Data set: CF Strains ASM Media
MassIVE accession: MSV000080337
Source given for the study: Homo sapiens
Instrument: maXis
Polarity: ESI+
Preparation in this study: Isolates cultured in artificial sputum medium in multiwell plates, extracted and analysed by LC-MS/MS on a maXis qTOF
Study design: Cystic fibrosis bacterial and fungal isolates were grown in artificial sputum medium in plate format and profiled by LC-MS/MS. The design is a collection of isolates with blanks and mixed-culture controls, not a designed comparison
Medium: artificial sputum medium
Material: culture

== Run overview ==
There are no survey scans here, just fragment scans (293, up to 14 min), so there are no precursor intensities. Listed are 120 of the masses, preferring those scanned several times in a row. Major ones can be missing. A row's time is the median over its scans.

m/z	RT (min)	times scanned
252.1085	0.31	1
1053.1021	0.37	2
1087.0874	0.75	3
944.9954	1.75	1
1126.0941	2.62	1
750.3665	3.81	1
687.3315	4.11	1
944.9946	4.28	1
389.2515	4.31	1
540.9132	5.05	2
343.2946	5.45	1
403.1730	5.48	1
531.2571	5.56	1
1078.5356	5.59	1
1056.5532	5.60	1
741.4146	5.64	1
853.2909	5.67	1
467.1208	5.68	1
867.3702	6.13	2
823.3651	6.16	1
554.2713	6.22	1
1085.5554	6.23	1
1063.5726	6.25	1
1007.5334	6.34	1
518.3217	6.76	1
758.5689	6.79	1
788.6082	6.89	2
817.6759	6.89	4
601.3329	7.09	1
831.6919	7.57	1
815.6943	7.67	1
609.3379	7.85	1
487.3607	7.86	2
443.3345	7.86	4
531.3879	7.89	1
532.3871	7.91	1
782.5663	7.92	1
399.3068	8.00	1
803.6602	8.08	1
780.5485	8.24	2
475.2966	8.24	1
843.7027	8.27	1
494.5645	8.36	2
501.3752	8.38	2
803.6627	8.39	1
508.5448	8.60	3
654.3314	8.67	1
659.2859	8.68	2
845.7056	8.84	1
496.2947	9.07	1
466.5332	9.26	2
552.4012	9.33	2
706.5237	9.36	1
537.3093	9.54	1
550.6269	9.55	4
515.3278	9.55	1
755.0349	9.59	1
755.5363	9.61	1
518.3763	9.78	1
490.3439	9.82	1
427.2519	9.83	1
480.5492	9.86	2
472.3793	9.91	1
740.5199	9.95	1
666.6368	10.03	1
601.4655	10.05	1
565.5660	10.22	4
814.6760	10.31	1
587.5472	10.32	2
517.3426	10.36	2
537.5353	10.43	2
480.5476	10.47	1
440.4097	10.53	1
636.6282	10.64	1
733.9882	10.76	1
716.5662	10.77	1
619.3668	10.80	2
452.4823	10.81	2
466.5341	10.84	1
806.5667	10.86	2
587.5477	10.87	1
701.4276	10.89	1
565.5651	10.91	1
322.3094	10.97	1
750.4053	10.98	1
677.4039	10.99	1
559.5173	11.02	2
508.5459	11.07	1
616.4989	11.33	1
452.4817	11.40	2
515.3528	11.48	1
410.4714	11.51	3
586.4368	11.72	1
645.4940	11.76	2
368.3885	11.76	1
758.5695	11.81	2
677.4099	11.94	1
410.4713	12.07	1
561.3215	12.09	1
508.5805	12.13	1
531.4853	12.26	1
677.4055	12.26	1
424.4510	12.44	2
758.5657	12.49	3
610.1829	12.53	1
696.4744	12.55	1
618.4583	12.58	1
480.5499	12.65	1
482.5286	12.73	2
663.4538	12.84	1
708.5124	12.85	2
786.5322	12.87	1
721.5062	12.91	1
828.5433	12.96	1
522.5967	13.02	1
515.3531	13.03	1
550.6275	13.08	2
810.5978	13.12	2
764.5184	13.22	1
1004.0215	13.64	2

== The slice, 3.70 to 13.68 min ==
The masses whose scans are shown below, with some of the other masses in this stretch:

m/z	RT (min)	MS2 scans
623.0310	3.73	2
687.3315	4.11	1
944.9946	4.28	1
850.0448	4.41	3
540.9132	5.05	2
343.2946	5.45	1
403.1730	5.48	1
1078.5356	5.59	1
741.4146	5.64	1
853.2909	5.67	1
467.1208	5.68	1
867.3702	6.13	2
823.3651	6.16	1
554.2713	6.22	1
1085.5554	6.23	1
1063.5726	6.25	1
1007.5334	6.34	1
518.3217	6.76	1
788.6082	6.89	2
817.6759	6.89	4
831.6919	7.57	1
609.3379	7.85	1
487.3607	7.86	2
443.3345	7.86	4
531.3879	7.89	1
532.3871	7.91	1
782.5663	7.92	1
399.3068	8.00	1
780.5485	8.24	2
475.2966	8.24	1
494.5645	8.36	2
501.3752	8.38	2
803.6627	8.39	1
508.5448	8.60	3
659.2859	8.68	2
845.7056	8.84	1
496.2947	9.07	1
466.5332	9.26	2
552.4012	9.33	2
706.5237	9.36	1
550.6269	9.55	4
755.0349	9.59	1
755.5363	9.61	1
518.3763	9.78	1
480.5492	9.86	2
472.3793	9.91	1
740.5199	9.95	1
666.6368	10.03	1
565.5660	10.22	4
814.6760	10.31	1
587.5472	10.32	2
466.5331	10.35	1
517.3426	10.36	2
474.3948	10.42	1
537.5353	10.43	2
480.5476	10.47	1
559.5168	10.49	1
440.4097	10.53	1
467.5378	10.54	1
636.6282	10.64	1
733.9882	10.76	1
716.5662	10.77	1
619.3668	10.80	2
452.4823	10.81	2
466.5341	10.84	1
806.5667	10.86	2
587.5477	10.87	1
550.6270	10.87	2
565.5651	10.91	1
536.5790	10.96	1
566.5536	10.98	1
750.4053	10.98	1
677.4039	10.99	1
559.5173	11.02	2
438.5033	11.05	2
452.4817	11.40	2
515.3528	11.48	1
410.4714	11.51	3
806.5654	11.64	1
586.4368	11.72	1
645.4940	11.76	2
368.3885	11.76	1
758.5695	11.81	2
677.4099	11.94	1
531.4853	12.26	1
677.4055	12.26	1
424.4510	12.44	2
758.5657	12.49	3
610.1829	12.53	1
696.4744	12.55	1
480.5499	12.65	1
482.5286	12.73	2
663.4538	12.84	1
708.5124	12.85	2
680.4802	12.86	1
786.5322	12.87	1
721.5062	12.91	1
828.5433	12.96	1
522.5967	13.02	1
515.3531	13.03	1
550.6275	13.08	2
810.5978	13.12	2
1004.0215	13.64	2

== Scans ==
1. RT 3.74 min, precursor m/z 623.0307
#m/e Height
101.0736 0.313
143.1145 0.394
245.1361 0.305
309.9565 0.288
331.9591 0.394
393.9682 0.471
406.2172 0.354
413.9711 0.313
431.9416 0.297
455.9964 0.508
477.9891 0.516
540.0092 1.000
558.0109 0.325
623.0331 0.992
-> Unassigned.

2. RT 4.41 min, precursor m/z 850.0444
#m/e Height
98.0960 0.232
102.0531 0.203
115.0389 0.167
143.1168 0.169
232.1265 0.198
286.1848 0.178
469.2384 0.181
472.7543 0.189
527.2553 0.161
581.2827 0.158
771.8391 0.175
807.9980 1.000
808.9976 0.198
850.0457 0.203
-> Mass differences fit C3H6 to 807.9980. Small ions: 115.0389 C5H7O3+, 98.0960 C6H12N+.

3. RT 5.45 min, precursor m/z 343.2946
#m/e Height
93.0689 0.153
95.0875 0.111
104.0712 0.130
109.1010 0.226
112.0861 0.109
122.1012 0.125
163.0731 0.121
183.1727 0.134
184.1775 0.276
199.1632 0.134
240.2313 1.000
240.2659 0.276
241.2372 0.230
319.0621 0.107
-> Assigned ions: 240.2313 C15H30NO+, 109.1010 C8H13+. Composition C19H39N2O3+; not identified further.

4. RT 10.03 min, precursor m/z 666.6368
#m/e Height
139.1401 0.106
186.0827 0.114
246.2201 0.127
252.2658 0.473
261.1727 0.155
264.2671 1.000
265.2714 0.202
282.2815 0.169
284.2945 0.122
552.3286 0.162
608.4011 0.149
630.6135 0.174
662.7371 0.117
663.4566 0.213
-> Fragments: 630.6135 C42H80NO2+, 282.2815 C18H36NO+, 264.2671 C18H34N+. Likely the lipid Cer 42:1;O3 (C42H83NO4, [M+H]+). Much of the strong signal is not assigned to this ion.

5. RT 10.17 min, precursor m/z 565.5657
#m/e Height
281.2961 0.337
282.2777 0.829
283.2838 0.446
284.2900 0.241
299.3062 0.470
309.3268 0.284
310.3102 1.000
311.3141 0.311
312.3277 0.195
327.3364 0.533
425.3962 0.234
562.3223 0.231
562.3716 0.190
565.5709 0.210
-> Composition C36H73N2O2+; not identified further. A better scan would help confirm this.

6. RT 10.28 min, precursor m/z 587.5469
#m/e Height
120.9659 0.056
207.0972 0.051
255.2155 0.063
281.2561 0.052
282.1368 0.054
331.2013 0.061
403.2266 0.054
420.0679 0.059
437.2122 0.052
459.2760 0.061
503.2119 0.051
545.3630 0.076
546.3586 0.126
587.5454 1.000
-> Composition C36H72N2NaO2+; not identified further. This ion alone may not settle the call.

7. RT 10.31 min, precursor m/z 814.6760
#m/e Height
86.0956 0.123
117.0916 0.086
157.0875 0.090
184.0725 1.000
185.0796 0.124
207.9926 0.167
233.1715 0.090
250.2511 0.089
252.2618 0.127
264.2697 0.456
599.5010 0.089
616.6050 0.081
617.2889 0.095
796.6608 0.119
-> Mass differences fit H2O to 796.6608. Small ions: 86.0956 C5H12N+.

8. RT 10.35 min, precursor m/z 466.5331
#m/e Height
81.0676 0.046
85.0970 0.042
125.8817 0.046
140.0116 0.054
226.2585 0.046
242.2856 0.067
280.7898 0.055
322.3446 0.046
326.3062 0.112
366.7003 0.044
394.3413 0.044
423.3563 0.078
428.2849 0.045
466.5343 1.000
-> Ion formula probably C32H68N+. A better scan would help confirm this.

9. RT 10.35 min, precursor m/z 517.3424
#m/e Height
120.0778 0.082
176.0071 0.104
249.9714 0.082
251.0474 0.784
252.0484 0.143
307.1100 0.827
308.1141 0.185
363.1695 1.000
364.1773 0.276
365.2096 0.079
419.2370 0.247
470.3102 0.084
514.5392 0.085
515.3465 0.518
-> Assigned product ions: 363.1695 C20H28O4P+, 307.1100 C16H20O4P+. Ion C31H50O4P+, likely [M+H]+ of C31H49O4P; structure open. Confidence 0.88. Likely class: Organic phosphoric acids and derivatives.
Possible structures for C31H49O4P [M+H]+ (probability): CC(C)OP(=O)(Oc1ccc(C(C)(C)C)cc1C(C)(C)C)Oc1ccc(C(C)(C)C)cc1C(C)(C)C (in silico) (0.14); CCCOP(=O)(Oc1ccc(C(C)(C)C)cc1C(C)(C)C)Oc1ccc(C(C)(C)C)cc1C(C)(C)C (in silico) (0.06); none of these (0.80)

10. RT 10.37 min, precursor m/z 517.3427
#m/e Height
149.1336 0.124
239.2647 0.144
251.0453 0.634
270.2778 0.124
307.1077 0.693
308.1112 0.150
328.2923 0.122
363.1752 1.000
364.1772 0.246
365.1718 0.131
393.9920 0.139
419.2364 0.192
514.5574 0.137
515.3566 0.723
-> Composition C31H50O4P+; not identified further. A better scan would help confirm this.

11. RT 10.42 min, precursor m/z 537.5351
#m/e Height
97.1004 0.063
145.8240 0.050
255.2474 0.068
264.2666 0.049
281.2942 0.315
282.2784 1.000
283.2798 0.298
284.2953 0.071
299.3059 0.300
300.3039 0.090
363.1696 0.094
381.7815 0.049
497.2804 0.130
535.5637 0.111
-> Peaks explained: 299.3059 C18H39N2O+, 284.2953 C18H38NO+, 282.2784 C18H36NO+, 281.2942 C18H37N2+. [M+H]+ of C34H68N2O2; a weak lead is N-[2-(hexadecanoylamino)ethyl]hexadecanamide, CCCCCCCCCCCCCCCC(=O)NCCNC(=O)CCCCCCCCCCCCCCC or something close to it. Confidence 0.61. Likely class: Fatty Acyls.

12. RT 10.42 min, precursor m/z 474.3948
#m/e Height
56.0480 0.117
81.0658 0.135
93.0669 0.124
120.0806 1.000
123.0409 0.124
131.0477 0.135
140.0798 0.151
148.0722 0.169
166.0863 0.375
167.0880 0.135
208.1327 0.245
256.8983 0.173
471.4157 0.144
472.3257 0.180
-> Assigned product ions: 166.0863 C9H12NO2+, 120.0806 C8H10N+. Ion C30H52NO3+, likely [M+H]+ of C30H51NO3; structure open.

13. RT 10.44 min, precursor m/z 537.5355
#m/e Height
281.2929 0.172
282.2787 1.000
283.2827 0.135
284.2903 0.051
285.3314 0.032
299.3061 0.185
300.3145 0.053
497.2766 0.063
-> [M+H]+ of C34H68N2O2; a weak lead is N-[2-(hexadecanoylamino)ethyl]hexadecanamide, CCCCCCCCCCCCCCCC(=O)NCCNC(=O)CCCCCCCCCCCCCCC or something close to it. A better scan would help confirm this. Confidence 0.56.

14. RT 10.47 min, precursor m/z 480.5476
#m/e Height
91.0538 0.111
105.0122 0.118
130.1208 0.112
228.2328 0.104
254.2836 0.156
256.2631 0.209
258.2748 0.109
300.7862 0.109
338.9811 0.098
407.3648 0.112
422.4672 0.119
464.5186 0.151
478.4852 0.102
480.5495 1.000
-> Ion formula probably C33H70N+. A better scan would help confirm this.

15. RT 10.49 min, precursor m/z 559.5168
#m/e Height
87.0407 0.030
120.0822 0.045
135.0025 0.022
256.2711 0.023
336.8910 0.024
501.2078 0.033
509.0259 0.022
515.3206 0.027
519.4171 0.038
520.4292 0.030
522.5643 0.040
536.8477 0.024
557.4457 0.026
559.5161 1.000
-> Elutes with scan 11, and together they fit one molecule, C34H68N2O2, as [M+H]+ there and [M+Na]+ here. So this ion is probably C34H68N2NaO2+.

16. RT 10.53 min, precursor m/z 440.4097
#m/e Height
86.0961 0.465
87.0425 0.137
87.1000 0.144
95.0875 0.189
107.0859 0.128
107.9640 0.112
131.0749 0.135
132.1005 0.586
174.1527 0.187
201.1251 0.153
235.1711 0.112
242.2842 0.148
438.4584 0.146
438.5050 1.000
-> Fragments: 242.2842 C16H36N+, 235.1711 C15H23O2+, 107.0859 C8H11+, 86.0961 C5H12N+. Ion C27H54NO3+, likely [M+H]+ of C27H53NO3; structure open. Much of the strong signal is not assigned to this ion.

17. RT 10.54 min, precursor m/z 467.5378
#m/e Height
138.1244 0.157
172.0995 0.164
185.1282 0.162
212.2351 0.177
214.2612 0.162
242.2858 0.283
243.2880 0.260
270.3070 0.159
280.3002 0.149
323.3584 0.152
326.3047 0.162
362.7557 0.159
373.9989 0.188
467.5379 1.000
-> Ion formula probably C32H68N+. What was isolated is the M+1 isotope of that ion.

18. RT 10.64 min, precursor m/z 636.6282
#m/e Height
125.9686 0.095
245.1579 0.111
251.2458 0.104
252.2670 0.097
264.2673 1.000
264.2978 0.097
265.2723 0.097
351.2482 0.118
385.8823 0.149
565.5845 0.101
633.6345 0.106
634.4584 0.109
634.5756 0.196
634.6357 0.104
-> Assigned ions: 264.2673 C18H34N+, 252.2670 C17H34N+. Likely the lipid Cer 41:1;O2 (C41H81NO3, [M+H]+).

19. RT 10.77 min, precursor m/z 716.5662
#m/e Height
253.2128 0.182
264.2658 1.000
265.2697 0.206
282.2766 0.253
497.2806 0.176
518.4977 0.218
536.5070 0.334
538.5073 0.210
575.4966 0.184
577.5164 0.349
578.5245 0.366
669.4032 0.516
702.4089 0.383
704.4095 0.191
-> Assigned ions: 577.5164 C37H69O4+, 536.5070 C34H66NO3+, 518.4977 C34H64NO2+. Ion formula probably C40H78NO9+. Much of the strong signal is not assigned to this ion.

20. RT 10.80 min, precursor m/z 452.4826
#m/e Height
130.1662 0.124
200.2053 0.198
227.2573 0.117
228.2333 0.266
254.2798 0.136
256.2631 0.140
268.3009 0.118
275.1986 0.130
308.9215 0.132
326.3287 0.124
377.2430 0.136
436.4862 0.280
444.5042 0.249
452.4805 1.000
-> Assigned ions: 268.3009 C18H38N+, 256.2631 C16H34NO+, 228.2333 C14H30NO+. Ion formula probably C30H62NO+.

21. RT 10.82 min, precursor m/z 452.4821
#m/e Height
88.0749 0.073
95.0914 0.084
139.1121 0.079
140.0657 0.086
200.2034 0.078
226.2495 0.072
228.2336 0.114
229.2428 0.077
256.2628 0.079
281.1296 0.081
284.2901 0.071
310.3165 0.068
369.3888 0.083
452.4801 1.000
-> Assigned ions: 256.2628 C16H34NO+, 228.2336 C14H30NO+, 139.1121 C9H15O+. Ion formula probably C30H62NO+.

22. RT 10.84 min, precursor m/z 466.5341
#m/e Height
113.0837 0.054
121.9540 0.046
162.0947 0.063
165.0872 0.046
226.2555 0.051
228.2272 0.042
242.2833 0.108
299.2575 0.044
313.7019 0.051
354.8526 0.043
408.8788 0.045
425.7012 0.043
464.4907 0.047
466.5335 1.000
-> Ion formula probably C32H68N+.

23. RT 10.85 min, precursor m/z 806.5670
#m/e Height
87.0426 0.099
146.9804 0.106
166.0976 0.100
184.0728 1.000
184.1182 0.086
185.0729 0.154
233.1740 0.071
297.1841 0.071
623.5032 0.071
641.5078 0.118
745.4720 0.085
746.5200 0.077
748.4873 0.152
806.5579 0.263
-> Assigned product ions: 748.4873 C42H71NO8P+, 233.1740 C12H25O4+, 184.0728 C5H15NO4P+. Likely the lipid PC 38:6 (C46H80NO8P, [M+H]+). Confidence 0.74.

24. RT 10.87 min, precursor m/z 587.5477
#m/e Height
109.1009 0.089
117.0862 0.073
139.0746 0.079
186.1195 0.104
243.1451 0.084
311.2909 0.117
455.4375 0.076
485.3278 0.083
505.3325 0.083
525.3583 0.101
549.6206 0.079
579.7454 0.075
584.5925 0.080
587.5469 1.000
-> Ion formula probably C36H72N2NaO2+. This ion alone may not settle the call.

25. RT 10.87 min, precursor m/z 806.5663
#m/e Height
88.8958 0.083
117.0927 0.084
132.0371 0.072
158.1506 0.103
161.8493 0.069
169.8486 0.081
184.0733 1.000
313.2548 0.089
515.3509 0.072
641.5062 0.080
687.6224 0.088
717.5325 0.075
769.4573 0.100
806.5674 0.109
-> Peaks explained: 515.3509 C28H52O6P+, 313.2548 C22H33O+, 184.0733 C5H15NO4P+. Likely the lipid PC 38:6 (C46H80NO8P, [M+H]+). Confidence 0.74.

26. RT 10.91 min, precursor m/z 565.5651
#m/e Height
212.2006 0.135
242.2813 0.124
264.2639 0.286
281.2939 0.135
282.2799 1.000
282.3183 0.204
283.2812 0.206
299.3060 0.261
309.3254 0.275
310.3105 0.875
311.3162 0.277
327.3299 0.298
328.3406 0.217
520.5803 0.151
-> Ion formula probably C36H73N2O2+. A better scan would help confirm this. Confidence 0.79.
Possible structures for C36H72N2O2 [M+H]+ (probability): N-[2-(hexadecanoylamino)ethyl]octadecanamide, CCCCCCCCCCCCCCCCCC(=O)NCCNC(=O)CCCCCCCCCCCCCCC (0.13); N-[4-(hexadecanoylamino)butyl]hexadecanamide, CCCCCCCCCCCCCCCC(=O)NCCCCNC(=O)CCCCCCCCCCCCCCC (0.13); none of these (0.74)

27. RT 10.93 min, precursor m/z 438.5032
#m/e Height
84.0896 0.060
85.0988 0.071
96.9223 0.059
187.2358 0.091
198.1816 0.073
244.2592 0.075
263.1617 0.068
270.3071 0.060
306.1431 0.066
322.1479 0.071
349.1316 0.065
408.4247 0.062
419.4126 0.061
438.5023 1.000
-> Ion formula probably C30H64N+. A better scan would help confirm this.

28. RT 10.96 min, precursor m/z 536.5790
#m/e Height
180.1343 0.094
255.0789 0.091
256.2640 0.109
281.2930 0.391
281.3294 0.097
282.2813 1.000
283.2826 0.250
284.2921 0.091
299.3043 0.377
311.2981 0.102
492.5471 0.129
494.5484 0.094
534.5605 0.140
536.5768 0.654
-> Ion formula probably C36H74NO+. This spectrum alone may not be enough to confirm it.

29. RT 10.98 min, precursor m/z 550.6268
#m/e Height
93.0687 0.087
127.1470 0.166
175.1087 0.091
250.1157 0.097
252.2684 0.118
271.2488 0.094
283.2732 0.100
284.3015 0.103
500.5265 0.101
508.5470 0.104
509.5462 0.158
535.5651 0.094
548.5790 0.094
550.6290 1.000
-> Ion formula probably C38H80N+.

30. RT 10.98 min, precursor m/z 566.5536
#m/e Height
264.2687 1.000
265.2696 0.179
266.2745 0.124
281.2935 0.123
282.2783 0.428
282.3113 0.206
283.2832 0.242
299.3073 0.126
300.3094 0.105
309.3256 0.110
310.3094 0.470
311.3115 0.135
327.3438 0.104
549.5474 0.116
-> Assigned ions: 310.3094 C20H40NO+, 282.2783 C18H36NO+, 264.2687 C18H34N+. Cer 18:1;O2/18:0, C36H71NO3, [M+H]+; ceramide by its class-specific fragments.

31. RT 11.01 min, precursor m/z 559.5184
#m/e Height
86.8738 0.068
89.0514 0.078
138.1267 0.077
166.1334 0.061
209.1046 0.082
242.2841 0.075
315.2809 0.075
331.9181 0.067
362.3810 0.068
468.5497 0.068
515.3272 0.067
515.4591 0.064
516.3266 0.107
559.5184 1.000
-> Ion formula probably C34H68N2NaO2+. This ion alone may not settle the call.

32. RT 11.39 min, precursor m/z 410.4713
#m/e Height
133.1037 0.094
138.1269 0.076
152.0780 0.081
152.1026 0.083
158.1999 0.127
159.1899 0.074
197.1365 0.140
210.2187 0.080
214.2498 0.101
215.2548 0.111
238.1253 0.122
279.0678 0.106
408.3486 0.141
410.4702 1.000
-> Ion formula probably C28H60N+. A better scan would help confirm this.

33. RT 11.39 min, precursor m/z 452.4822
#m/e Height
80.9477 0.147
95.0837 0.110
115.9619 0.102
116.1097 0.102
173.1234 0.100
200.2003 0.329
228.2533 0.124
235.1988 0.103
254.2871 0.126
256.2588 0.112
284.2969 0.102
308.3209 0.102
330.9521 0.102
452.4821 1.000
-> Ion formula probably C30H62NO+. A better scan would help confirm this.

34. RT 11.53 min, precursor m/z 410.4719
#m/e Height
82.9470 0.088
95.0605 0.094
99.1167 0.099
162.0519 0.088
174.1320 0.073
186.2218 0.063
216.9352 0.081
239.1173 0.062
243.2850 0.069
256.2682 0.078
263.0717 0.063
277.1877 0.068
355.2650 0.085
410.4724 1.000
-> Assigned product ions: 186.2218 C12H28N+, 99.1167 C7H15+. Ion formula probably C28H60N+.

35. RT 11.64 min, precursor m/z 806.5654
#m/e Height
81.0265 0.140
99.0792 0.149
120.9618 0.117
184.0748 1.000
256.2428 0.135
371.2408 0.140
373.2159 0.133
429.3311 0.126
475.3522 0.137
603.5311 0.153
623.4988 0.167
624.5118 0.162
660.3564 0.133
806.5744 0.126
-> Lipid: PC 38:6 (C46H80NO8P, [M+H]+). Sum composition; the individual chains are not resolved.

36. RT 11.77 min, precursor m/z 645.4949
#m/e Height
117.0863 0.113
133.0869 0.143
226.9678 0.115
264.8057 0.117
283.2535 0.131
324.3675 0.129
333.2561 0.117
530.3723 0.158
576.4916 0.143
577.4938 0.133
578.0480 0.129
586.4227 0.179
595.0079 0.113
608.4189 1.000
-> Ion formula probably C35H70N2O6P+. A better scan would help confirm this. Much of the strong signal is not assigned to this ion.

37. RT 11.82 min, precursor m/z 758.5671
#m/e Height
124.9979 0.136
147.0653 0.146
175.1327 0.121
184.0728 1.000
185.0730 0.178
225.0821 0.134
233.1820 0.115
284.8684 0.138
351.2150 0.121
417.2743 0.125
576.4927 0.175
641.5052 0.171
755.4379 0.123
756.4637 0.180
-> Assigned ions: 641.5052 C41H70O3P+, 184.0728 C5H15NO4P+, 147.0653 C6H11O4+. Fragments are those of a phosphatidylcholine. Mass fits PC 34:2, C42H80NO8P, as [M+H]+.

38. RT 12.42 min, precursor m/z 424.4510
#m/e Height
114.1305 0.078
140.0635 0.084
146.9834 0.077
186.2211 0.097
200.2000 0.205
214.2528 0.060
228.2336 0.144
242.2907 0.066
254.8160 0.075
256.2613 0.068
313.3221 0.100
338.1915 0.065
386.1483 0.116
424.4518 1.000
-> Peaks explained: 228.2336 C14H30NO+, 214.2528 C14H32N+, 200.2000 C12H26NO+, 186.2211 C12H28N+. Ion formula probably C28H58NO+.

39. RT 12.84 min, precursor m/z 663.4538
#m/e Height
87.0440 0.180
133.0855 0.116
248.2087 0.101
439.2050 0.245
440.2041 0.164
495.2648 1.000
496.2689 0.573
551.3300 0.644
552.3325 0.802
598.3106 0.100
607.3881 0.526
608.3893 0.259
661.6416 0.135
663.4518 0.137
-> Losses: C4H8 (butene) to 607.3881. C42H63O4P, [M+H]+: Tris(2,4-di-tert-butylphenyl)phosphate or an isomer (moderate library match). CC(C)(C)c1ccc(OP(=O)(Oc2ccc(C(C)(C)C)cc2C(C)(C)C)Oc2ccc(C(C)(C)C)cc2C(C)(C)C)c(C(C)(C)C)c1. Compound class: Organic acids and derivatives > Organic phosphoric acids and derivatives.

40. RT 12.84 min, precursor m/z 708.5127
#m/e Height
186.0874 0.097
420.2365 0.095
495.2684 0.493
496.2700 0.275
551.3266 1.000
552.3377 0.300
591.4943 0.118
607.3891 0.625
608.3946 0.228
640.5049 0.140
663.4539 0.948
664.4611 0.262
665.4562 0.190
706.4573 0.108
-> Mass differences fit C2H7N to 663.4539.

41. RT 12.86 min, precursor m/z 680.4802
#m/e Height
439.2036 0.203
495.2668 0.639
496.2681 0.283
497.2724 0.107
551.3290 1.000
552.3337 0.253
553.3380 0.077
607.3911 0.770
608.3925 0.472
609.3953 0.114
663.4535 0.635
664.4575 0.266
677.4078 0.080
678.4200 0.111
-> Appears at about the same time as scan 39, and the two masses fit one molecule, C42H63O4P, as [M+H]+ there and [M+NH4]+ here. Assigned ions: 607.3911 C38H56O4P+, 551.3290 C34H48O4P+. Likely Tris(2,4-di-tert-butylphenyl)phosphate, CC(C)(C)c1ccc(OP(=O)(Oc2ccc(C(C)(C)C)cc2C(C)(C)C)Oc2ccc(C(C)(C)C)cc2C(C)(C)C)c(C(C)(C)C)c1 (C42H63O4P, [M+NH4]+). Confidence 0.82. Likely class: Organic phosphoric acids and derivatives.
Possible structures for C42H63O4P [M+NH4]+ (probability): Tris(2,4-di-tert-butylphenyl)phosphate, CC(C)(C)c1ccc(OP(=O)(Oc2ccc(C(C)(C)C)cc2C(C)(C)C)Oc2ccc(C(C)(C)C)cc2C(C)(C)C)c(C(C)(C)C)c1 (0.82); none of these (0.18)

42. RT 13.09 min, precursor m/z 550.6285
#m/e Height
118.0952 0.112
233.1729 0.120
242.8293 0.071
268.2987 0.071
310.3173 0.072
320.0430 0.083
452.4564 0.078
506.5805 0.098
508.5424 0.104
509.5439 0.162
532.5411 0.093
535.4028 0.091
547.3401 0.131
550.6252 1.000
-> Ion formula probably C38H80N+.

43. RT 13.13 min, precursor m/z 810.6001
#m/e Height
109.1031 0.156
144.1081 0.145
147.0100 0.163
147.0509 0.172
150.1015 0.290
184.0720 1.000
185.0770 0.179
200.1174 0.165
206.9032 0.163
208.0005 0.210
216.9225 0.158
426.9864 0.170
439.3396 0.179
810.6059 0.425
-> Fragments: 208.0005 C5H7NO6P+, 184.0720 C5H15NO4P+. Likely the lipid PC 38:4 (C46H84NO8P, [M+H]+).

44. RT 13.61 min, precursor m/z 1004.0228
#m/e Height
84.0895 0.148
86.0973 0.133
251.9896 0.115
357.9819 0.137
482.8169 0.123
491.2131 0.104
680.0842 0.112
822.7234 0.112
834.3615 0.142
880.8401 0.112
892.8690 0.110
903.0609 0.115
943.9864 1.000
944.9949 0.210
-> Small ions: 86.0973 C5H12N+.

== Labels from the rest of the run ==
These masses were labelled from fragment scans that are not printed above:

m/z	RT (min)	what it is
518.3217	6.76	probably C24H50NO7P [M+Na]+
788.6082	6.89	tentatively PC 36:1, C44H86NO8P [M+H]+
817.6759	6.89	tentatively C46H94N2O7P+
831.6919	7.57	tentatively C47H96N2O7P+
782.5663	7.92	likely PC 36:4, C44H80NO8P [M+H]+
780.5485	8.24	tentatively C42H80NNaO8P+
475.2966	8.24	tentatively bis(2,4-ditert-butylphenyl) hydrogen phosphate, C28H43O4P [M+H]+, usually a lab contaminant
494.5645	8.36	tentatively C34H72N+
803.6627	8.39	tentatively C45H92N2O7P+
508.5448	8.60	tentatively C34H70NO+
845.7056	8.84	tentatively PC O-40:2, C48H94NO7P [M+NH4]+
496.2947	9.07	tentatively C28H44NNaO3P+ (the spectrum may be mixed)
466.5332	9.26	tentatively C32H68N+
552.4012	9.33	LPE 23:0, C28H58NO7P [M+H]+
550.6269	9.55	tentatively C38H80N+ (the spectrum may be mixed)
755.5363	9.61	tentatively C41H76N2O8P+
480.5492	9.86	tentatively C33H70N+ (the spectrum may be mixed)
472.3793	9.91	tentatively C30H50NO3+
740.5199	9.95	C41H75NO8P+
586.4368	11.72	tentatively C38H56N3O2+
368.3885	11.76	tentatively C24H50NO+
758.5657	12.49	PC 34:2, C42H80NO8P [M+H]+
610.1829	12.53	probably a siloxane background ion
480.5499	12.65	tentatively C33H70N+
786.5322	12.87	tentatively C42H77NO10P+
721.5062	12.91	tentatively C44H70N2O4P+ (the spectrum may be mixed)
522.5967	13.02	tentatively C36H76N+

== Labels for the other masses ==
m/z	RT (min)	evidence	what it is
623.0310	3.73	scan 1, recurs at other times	not assigned (perhaps background, or a peak's tail)
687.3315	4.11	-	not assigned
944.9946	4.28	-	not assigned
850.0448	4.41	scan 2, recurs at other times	not assigned (perhaps background, or a peak's tail)
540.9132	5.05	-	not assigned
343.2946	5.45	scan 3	probably C19H39N2O3+
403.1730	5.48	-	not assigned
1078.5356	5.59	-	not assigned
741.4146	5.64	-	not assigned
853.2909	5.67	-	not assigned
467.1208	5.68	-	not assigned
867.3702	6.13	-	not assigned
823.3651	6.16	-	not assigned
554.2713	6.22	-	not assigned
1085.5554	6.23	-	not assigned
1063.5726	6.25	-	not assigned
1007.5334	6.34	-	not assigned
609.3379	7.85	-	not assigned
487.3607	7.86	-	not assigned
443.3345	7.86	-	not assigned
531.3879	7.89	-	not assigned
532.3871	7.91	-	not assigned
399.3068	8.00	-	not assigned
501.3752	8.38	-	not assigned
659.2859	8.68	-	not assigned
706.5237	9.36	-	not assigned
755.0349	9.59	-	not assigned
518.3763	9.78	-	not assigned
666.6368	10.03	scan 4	likely Cer 42:1;O3, C42H83NO4 [M+H]+ (the spectrum may be mixed)
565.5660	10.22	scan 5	probably C36H73N2O2+
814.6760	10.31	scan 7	not assigned
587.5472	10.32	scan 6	probably C36H72N2NaO2+
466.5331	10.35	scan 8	tentatively C32H68N+
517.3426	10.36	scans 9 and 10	probably C31H49O4P [M+H]+
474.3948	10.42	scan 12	probably C30H51NO3 [M+H]+
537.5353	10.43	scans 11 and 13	tentatively N-[2-(hexadecanoylamino)ethyl]hexadecanamide or an isomer, C34H68N2O2 [M+H]+, usually a lab contaminant
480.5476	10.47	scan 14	tentatively C33H70N+
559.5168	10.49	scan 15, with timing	probably [M+Na]+ of the molecule that gives 537.5353 (tentatively N-[2-(hexadecanoylamino)ethyl]hexadecanamide or an isomer), usually a lab contaminant
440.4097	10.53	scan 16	probably C27H53NO3 [M+H]+ (the spectrum may be mixed)
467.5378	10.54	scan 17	perhaps an isotope peak of C32H68N+
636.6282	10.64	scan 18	likely Cer 41:1;O2, C41H81NO3 [M+H]+
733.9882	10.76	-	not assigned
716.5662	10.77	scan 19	tentatively C40H78NO9+ (the spectrum may be mixed)
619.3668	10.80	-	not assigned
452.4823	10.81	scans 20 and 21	tentatively C30H62NO+
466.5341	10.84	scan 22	tentatively C32H68N+
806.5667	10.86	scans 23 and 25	likely PC 38:6, C46H80NO8P [M+H]+
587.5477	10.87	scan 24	tentatively C36H72N2NaO2+
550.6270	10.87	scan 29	tentatively C38H80N+
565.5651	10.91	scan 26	tentatively C36H73N2O2+
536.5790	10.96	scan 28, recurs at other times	tentatively C36H74NO+ (perhaps background, or a peak's tail)
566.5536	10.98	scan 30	Cer 18:1;O2/18:0, C36H71NO3 [M+H]+
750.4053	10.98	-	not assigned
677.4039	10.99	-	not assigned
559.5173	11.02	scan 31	tentatively C34H68N2NaO2+
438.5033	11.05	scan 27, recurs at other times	tentatively C30H64N+ (perhaps background, or a peak's tail)
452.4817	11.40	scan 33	tentatively C30H62NO+
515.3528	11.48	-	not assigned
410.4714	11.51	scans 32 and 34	tentatively C28H60N+
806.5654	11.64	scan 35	PC 38:6, C46H80NO8P [M+H]+
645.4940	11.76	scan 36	tentatively C35H70N2O6P+ (the spectrum may be mixed)
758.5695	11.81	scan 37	PC 34:2, C42H80NO8P [M+H]+
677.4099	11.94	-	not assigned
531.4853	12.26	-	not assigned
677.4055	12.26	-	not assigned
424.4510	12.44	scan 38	tentatively C28H58NO+
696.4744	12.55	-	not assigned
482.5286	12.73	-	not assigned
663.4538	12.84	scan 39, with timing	probably [M+H]+ of the molecule that gives 680.4802 (likely Tris(2,4-di-tert-butylphenyl)phosphate), usually a lab contaminant
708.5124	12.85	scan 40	not assigned
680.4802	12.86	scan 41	likely Tris(2,4-di-tert-butylphenyl)phosphate, C42H63O4P [M+NH4]+, usually a lab contaminant
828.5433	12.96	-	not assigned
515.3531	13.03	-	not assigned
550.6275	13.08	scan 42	tentatively C38H80N+
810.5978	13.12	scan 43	likely PC 38:4, C46H84NO8P [M+H]+
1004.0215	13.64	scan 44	not assigned

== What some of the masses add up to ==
- At 10.43 min, 2 masses probably come from one molecule, tentatively N-[2-(hexadecanoylamino)ethyl]hexadecanamide or an isomer (C34H68N2O2), usually a lab contaminant: 537.5353 [M+H]+ and 559.5168 [M+Na]+.
- At 12.86 min, 2 masses probably come from one molecule, likely Tris(2,4-di-tert-butylphenyl)phosphate (C42H63O4P), usually a lab contaminant: 680.4802 [M+NH4]+ and 663.4538 [M+H]+.